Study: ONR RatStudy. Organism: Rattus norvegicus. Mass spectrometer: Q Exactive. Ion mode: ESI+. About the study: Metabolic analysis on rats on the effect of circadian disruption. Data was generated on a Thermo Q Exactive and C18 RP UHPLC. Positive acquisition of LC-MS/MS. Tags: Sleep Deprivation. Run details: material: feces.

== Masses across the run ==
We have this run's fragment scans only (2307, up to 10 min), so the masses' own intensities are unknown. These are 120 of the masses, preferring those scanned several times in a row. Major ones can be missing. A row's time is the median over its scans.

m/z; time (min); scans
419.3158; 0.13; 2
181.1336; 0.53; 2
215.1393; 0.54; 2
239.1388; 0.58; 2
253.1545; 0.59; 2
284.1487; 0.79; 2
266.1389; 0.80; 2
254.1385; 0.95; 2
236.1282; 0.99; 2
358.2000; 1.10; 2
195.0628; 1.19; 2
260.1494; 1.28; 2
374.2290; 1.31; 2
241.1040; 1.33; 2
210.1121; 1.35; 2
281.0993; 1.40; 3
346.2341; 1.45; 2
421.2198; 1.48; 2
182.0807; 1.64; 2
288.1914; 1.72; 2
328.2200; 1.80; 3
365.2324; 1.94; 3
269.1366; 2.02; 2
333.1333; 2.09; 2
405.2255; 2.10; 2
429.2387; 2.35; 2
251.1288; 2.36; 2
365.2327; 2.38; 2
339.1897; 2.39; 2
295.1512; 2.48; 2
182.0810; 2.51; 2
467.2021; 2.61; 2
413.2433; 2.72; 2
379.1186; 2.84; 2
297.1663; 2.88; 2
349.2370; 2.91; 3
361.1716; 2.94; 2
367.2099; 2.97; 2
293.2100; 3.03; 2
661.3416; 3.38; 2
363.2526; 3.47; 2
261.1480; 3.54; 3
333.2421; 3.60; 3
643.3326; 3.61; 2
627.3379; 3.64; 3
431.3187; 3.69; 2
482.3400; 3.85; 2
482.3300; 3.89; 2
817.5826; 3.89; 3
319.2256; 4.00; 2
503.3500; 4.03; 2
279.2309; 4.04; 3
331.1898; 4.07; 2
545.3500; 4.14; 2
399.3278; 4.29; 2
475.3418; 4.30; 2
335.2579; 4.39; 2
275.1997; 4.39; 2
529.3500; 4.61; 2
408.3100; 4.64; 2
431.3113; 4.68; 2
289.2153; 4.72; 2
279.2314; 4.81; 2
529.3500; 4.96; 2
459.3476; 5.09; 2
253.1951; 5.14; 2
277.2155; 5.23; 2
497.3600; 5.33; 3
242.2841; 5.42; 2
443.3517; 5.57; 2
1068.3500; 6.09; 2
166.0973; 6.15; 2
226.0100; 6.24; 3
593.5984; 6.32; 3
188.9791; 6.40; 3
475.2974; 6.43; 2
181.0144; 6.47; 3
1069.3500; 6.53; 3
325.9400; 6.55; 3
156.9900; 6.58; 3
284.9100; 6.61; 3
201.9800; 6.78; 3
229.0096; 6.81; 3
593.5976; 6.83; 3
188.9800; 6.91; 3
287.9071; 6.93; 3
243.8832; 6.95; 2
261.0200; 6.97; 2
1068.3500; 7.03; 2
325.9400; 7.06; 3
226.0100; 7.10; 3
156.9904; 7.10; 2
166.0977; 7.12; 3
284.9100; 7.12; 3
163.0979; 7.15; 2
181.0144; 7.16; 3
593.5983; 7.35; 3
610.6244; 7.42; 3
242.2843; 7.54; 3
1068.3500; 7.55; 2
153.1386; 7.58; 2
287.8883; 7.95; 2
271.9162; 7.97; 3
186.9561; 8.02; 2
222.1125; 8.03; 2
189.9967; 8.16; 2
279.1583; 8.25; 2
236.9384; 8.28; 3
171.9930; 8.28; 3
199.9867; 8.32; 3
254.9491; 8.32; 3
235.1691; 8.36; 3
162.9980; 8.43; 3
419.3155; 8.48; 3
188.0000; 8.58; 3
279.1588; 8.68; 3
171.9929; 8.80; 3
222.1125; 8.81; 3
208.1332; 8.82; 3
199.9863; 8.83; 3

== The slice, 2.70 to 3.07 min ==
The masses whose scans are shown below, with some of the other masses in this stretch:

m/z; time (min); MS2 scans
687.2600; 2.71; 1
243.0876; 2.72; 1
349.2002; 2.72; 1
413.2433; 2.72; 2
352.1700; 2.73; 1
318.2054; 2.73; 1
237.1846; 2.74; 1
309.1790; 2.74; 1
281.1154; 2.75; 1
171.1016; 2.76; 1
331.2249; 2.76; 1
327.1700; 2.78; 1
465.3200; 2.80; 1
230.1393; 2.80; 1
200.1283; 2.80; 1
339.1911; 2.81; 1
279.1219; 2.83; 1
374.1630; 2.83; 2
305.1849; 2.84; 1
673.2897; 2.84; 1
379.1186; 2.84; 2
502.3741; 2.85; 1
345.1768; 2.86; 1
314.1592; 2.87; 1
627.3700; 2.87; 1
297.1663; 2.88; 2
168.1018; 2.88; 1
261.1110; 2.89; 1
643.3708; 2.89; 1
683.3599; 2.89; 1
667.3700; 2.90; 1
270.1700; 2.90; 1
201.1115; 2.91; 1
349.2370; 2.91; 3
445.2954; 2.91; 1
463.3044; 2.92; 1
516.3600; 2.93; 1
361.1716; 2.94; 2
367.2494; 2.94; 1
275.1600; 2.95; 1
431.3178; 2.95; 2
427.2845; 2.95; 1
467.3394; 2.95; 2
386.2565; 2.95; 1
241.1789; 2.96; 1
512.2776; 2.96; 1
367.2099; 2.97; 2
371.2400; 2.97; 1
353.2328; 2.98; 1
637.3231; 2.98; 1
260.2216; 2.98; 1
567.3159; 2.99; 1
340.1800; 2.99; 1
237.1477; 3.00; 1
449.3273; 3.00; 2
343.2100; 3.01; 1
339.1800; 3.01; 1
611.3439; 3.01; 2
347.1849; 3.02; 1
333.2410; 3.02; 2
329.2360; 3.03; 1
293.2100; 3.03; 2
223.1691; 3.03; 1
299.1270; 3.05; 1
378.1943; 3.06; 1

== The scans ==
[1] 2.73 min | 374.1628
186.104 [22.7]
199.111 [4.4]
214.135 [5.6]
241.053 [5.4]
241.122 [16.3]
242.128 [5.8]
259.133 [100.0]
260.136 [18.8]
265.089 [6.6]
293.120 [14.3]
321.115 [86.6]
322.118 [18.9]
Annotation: Peaks explained: 321.115 C17H21O4S+, 259.133 C16H19O3+, 241.122 C16H17O2+. Likely formula C17H24O6S ([M+NH4]+, ion C17H28NO6S+).

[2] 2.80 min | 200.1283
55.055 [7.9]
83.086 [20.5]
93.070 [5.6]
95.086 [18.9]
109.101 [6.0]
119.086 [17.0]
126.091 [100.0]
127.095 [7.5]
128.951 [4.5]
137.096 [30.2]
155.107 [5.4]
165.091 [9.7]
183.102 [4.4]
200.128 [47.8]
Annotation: Peaks explained: 137.096 C9H13O+, 126.091 C7H12NO+. Likely formula C10H17NO3 ([M+H]+, ion C10H18NO3+).

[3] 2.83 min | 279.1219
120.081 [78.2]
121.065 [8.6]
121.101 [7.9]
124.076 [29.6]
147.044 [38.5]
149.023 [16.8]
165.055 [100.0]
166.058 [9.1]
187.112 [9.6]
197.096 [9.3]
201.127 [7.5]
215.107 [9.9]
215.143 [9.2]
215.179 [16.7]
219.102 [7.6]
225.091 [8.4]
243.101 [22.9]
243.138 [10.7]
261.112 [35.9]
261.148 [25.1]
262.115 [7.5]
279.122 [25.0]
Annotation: Losses from the precursor: H2O to 261.112, 2 H2O to 243.101. Low-mass fragments fit 120.081 C8H10N+.

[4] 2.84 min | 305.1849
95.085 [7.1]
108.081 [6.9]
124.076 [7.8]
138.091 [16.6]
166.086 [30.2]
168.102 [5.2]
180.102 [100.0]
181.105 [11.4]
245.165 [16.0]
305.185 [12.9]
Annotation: Peaks explained: 180.102 C10H14NO2+, 166.086 C9H12NO2+. Composition C17H25N2O3+; not identified further.

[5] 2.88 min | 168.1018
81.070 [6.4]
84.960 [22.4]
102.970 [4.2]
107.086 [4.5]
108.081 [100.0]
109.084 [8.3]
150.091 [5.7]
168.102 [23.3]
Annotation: Likely formula C9H13NO2 ([M+H]+, ion C9H14NO2+).

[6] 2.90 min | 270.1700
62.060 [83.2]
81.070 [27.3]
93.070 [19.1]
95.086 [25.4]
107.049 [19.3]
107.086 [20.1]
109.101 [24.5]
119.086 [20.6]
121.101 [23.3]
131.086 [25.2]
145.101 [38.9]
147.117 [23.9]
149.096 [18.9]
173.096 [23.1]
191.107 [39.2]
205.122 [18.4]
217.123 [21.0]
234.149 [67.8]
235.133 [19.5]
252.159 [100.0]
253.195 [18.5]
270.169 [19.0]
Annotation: Fragment formulas: 252.159 C14H22NO3+, 234.149 C14H20NO2+, 62.060 C2H8NO+. Composition C14H24NO4+; not identified further.

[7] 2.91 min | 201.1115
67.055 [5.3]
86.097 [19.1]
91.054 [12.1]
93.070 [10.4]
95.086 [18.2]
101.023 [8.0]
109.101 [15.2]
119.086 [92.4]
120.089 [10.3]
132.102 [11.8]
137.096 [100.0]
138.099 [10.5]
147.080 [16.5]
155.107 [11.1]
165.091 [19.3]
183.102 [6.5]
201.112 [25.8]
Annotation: Losses from the precursor: 2 H2O to 165.091, CH2O2 to 155.107, 3 H2O to 147.080, CH2O2 + H2O to 137.096. Low-mass fragments fit 109.101 C8H13+, 101.023 C4H5O3+, 95.086 C7H11+, 93.070 C7H9+, 67.055 C5H7+.

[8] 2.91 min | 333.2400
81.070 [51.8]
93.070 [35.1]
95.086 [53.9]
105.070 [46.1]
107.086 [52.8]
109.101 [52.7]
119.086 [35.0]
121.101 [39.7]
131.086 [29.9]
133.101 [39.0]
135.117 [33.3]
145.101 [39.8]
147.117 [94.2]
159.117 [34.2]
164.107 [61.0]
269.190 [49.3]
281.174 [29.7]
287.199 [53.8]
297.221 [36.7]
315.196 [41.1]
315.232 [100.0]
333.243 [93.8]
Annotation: Losses from the precursor: C2H6O to 287.199. Fragments: 315.232 C21H31O2+, 147.117 C11H15+. Likely formula C21H32O3 ([M+H]+, ion C21H33O3+). Class: Steroids and steroid derivatives.

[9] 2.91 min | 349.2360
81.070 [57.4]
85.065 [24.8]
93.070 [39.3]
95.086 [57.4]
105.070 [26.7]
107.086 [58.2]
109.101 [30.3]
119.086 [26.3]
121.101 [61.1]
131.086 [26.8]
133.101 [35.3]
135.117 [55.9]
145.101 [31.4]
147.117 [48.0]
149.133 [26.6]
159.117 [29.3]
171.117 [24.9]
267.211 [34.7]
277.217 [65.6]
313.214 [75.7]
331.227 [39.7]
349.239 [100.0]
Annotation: Assigned product ions: 313.214 C21H29O2+, 107.086 C8H11+, 81.070 C6H9+. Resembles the [M+H-H2O]+ spectrum of cholic acid (CC(CCC(=O)O)C1CCC2C3C(O)CC4CC(O)CCC4(C)C3CC(O)C12C, m/z 391.2843); the precursor differs by -C3H6. Ion formula C21H33O4+. The formula is firmer than the structure.

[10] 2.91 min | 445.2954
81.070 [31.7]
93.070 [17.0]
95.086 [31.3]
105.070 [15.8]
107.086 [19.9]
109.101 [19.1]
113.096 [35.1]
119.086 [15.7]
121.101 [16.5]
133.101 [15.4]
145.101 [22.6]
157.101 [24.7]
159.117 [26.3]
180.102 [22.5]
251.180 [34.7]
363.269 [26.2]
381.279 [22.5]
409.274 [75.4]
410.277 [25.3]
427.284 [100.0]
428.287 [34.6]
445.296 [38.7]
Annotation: Losses from the precursor: H2O to 427.284, 2 H2O to 409.274, CH2O2 + H2O to 381.279. Composition C27H41O5+; not identified further. A better scan would help confirm this.

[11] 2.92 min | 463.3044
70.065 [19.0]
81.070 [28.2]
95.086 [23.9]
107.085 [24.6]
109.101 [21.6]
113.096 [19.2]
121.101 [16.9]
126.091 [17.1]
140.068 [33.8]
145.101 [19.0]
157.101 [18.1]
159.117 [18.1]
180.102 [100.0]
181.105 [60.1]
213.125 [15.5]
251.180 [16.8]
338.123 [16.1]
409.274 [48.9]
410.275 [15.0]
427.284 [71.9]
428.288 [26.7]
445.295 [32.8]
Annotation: Losses from the precursor: H2O to 445.295, 2 H2O to 427.284, 3 H2O to 409.274. Low-mass fragments fit 109.101 C8H13+, 107.085 C8H11+, 95.086 C7H11+, 81.070 C6H9+, 70.065 C4H8N+.

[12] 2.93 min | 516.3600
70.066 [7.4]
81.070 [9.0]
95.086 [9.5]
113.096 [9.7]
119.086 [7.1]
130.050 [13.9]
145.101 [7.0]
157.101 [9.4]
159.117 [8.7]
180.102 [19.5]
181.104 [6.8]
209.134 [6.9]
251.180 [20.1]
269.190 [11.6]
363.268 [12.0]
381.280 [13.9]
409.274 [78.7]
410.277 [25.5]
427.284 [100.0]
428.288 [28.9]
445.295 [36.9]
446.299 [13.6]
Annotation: Low-mass fragments fit 159.117 C12H15+, 157.101 C12H13+, 130.050 C5H8NO3+, 95.086 C7H11+, 81.070 C6H9+.

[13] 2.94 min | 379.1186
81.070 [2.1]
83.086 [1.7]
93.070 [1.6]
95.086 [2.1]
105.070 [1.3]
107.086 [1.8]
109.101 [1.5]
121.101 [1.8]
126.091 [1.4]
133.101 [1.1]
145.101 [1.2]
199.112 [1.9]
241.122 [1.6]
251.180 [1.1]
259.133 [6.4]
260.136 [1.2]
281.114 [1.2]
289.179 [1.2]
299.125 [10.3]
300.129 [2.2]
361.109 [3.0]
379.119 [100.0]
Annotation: This mass peaks at the same time as that of scan 1, and together they fit one molecule, C17H24O6S, as [M+NH4]+ there and [M+Na]+ here. So this ion is probably C17H24NaO6S+.

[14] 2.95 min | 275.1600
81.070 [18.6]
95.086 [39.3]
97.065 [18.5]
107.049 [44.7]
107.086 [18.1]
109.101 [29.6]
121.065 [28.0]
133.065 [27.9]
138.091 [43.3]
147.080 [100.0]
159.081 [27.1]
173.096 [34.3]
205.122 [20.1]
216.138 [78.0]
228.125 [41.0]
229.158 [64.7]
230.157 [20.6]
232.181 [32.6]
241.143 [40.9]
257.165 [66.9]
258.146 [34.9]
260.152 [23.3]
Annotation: Low-mass fragments fit 109.101 C8H13+, 107.086 C8H11+, 95.086 C7H11+, 81.070 C6H9+.

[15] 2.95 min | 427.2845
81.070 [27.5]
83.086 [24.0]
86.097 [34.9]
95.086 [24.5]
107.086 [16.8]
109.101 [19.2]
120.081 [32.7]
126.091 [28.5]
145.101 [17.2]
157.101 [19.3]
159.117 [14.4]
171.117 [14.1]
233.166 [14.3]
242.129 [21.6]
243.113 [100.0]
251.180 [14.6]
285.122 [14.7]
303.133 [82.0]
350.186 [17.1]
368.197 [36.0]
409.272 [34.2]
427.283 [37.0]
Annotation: Losses from the precursor: H2O to 409.272. Low-mass fragments fit 120.081 C8H10N+, 95.086 C7H11+, 86.097 C5H12N+, 83.086 C6H11+, 81.070 C6H9+.

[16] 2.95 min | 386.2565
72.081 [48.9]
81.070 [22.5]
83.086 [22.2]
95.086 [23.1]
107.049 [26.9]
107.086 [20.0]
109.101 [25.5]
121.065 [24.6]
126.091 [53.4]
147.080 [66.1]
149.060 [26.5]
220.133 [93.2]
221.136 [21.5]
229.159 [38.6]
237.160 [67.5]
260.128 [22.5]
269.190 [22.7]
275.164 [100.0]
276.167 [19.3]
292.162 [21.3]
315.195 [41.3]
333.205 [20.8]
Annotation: Best ion formula, uncertain: C20H36NO6+. A better scan would help confirm this.

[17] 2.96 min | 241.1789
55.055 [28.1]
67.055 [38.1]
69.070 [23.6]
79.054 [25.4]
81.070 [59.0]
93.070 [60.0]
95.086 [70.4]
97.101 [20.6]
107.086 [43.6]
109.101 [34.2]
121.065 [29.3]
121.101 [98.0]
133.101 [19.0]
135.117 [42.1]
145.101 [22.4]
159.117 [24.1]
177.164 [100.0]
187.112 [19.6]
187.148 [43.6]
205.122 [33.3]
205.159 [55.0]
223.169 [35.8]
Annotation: Fragment formulas: 177.164 C13H21+, 95.086 C7H11+, 93.070 C7H9+, 81.070 C6H9+. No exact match. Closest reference: 2-(7-hydroxy-6-methyloctyl)-2H-furan-5-one, CC(O)C(C)CCCCCC1C=CC(=O)O1 ([M+H]+ 227.1642), shifted by +14.0157 (+CH2). Formula C14H24O3, [M+H]+. Treat the relationship as a lead only.

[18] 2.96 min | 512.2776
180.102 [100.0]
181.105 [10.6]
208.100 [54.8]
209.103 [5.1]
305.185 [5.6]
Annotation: Peaks explained: 305.185 C17H25N2O3+, 208.100 C8H18NO3S+, 180.102 C10H14NO2+. Best ion formula, uncertain: C25H42N3O6S+.

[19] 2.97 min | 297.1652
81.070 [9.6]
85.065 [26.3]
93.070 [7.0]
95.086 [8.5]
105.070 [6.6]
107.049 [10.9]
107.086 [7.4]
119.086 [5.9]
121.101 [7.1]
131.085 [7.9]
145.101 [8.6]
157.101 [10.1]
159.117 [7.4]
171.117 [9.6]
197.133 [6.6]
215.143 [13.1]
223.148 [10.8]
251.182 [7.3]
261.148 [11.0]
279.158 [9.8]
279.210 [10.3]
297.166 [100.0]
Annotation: Low-mass fragments fit 171.117 C13H15+, 157.101 C12H13+, 145.101 C11H13+, 95.086 C7H11+, 81.070 C6H9+.

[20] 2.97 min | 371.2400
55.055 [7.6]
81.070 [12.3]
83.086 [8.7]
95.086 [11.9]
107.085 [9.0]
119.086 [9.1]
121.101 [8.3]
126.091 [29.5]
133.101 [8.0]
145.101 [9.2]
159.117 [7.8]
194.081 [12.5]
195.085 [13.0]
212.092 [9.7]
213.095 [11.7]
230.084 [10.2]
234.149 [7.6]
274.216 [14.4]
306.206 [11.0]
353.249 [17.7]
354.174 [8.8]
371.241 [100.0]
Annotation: Best ion formula, uncertain: C20H35O6+. This ion alone may not settle the call.

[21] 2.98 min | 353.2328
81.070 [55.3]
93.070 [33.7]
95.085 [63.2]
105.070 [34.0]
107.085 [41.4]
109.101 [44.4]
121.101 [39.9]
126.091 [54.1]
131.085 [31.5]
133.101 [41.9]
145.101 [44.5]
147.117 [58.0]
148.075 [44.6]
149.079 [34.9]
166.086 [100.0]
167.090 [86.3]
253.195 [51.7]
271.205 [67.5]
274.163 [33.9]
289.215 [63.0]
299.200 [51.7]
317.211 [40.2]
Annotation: Losses from the precursor: 2 H2O to 317.211, 3 H2O to 299.200, CH2O2 + H2O to 289.215. Assigned ions: 289.215 C19H29O2+, 271.205 C19H27O+, 147.117 C11H15+, 95.085 C7H11+. Likely formula C20H32O5 ([M+H]+, ion C20H33O5+).

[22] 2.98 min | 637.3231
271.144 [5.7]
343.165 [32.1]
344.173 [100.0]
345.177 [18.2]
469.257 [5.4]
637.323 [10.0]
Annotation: Likely formula C17H22N2O4 ([2M+H]+, ion C34H45N4O8+). This ion alone may not settle the call.

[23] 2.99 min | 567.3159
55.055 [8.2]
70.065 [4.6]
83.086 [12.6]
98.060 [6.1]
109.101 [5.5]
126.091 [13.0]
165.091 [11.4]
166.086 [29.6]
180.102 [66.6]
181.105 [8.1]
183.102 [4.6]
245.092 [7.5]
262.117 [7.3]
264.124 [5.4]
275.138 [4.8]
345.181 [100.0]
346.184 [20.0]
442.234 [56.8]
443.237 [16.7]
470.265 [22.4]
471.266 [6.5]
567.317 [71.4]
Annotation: Low-mass fragments fit 109.101 C8H13+, 83.086 C6H11+, 55.055 C4H7+.

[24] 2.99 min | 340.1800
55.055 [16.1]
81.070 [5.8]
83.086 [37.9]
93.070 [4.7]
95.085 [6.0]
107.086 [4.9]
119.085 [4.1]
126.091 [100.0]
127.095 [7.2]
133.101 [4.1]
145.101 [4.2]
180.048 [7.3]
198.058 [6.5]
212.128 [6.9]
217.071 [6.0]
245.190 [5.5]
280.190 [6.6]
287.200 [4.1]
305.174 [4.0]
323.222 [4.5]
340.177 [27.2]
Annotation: Low-mass fragments fit 95.085 C7H11+, 83.086 C6H11+, 81.070 C6H9+, 55.055 C4H7+.

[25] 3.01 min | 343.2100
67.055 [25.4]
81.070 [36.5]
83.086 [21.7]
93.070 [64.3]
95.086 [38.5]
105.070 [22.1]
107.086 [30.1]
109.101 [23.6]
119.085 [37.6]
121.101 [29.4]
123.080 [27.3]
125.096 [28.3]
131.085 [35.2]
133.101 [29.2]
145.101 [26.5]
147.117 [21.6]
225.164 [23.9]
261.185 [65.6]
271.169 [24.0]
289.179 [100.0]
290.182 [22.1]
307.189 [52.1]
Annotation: Fragment formulas: 307.189 C18H27O4+, 289.179 C18H25O3+, 261.185 C17H25O2+, 93.070 C7H9+. Likely formula C18H30O6 ([M+H]+, ion C18H31O6+).

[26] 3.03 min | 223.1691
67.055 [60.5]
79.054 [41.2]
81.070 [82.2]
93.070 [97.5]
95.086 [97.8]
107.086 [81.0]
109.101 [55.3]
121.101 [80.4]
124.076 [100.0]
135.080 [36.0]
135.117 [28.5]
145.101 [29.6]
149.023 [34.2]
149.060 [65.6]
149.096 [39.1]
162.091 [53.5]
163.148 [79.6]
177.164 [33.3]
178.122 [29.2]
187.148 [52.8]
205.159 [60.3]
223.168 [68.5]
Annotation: Comes out with scan 17, and the two masses fit one molecule, C14H24O3, as [M+H]+ there and [M+H-H2O]+ here. The ion is then C14H23O2+.

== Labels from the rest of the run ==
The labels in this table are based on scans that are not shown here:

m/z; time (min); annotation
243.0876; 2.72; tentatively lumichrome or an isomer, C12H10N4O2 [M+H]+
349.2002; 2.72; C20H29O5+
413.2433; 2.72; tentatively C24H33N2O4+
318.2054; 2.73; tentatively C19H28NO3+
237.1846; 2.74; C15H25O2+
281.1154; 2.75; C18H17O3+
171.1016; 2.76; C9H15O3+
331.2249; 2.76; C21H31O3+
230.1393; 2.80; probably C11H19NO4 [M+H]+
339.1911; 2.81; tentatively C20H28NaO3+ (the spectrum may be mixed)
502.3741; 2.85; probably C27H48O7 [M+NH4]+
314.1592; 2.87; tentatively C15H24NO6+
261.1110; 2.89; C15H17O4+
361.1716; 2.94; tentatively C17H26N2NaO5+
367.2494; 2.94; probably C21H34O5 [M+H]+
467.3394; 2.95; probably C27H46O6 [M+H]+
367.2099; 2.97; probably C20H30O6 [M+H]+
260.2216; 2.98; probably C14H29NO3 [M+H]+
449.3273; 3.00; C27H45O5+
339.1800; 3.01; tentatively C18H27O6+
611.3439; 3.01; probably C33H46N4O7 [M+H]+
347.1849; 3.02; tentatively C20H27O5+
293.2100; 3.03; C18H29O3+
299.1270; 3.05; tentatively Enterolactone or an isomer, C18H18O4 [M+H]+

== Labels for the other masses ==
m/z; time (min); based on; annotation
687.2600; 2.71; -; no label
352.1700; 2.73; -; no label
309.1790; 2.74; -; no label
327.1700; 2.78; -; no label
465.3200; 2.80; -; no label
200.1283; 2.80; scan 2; probably C10H17NO3 [M+H]+
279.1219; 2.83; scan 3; no label
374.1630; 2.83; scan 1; probably C17H24O6S [M+NH4]+
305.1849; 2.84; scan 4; C17H25N2O3+
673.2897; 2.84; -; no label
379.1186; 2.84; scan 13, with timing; probably [M+Na]+ of the molecule that gives 374.1630 (C17H24O6S)
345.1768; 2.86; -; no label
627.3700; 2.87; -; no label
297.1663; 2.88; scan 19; no label
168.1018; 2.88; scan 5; probably C9H13NO2 [M+H]+
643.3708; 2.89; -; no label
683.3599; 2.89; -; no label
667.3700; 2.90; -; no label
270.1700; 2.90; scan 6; C14H24NO4+
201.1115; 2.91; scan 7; no label
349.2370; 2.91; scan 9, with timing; probably [M+H-H2O]+ of the molecule that gives 367.2494 (C21H34O5)
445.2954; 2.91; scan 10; probably C27H41O5+
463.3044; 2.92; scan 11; no label
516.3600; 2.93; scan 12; no label
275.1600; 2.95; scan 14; no label
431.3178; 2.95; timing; probably [M+H-2H2O]+ of the molecule that gives 467.3394 (C27H46O6)
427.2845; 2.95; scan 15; no label
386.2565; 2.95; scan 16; tentatively C20H36NO6+
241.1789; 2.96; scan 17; probably C14H24O3 [M+H]+
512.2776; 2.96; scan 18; tentatively C25H42N3O6S+
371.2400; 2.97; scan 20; tentatively C20H35O6+
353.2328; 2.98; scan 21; probably C20H32O5 [M+H]+
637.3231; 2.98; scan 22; probably C17H22N2O4 [2M+H]+
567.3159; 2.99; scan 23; no label
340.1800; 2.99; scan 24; no label
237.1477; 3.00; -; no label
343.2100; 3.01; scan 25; probably C18H30O6 [M+H]+
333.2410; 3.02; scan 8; probably C21H32O3 [M+H]+
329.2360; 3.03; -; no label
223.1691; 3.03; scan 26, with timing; probably [M+H-H2O]+ of the molecule that gives 241.1789 (C14H24O3)
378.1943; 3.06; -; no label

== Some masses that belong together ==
- At 2.83 min, 2 masses probably come from one molecule, C17H24O6S: 374.1630 [M+NH4]+ and 379.1186 [M+Na]+.
- At 2.94 min, 2 masses probably come from one molecule, C21H34O5: 367.2494 [M+H]+ and 349.2370 [M+H-H2O]+.
- At 2.95 min, 2 masses probably come from one molecule, C27H46O6: 467.3394 [M+H]+ and 431.3178 [M+H-2H2O]+.
- At 2.96 min, 2 masses probably come from one molecule, C14H24O3: 241.1789 [M+H]+ and 223.1691 [M+H-H2O]+.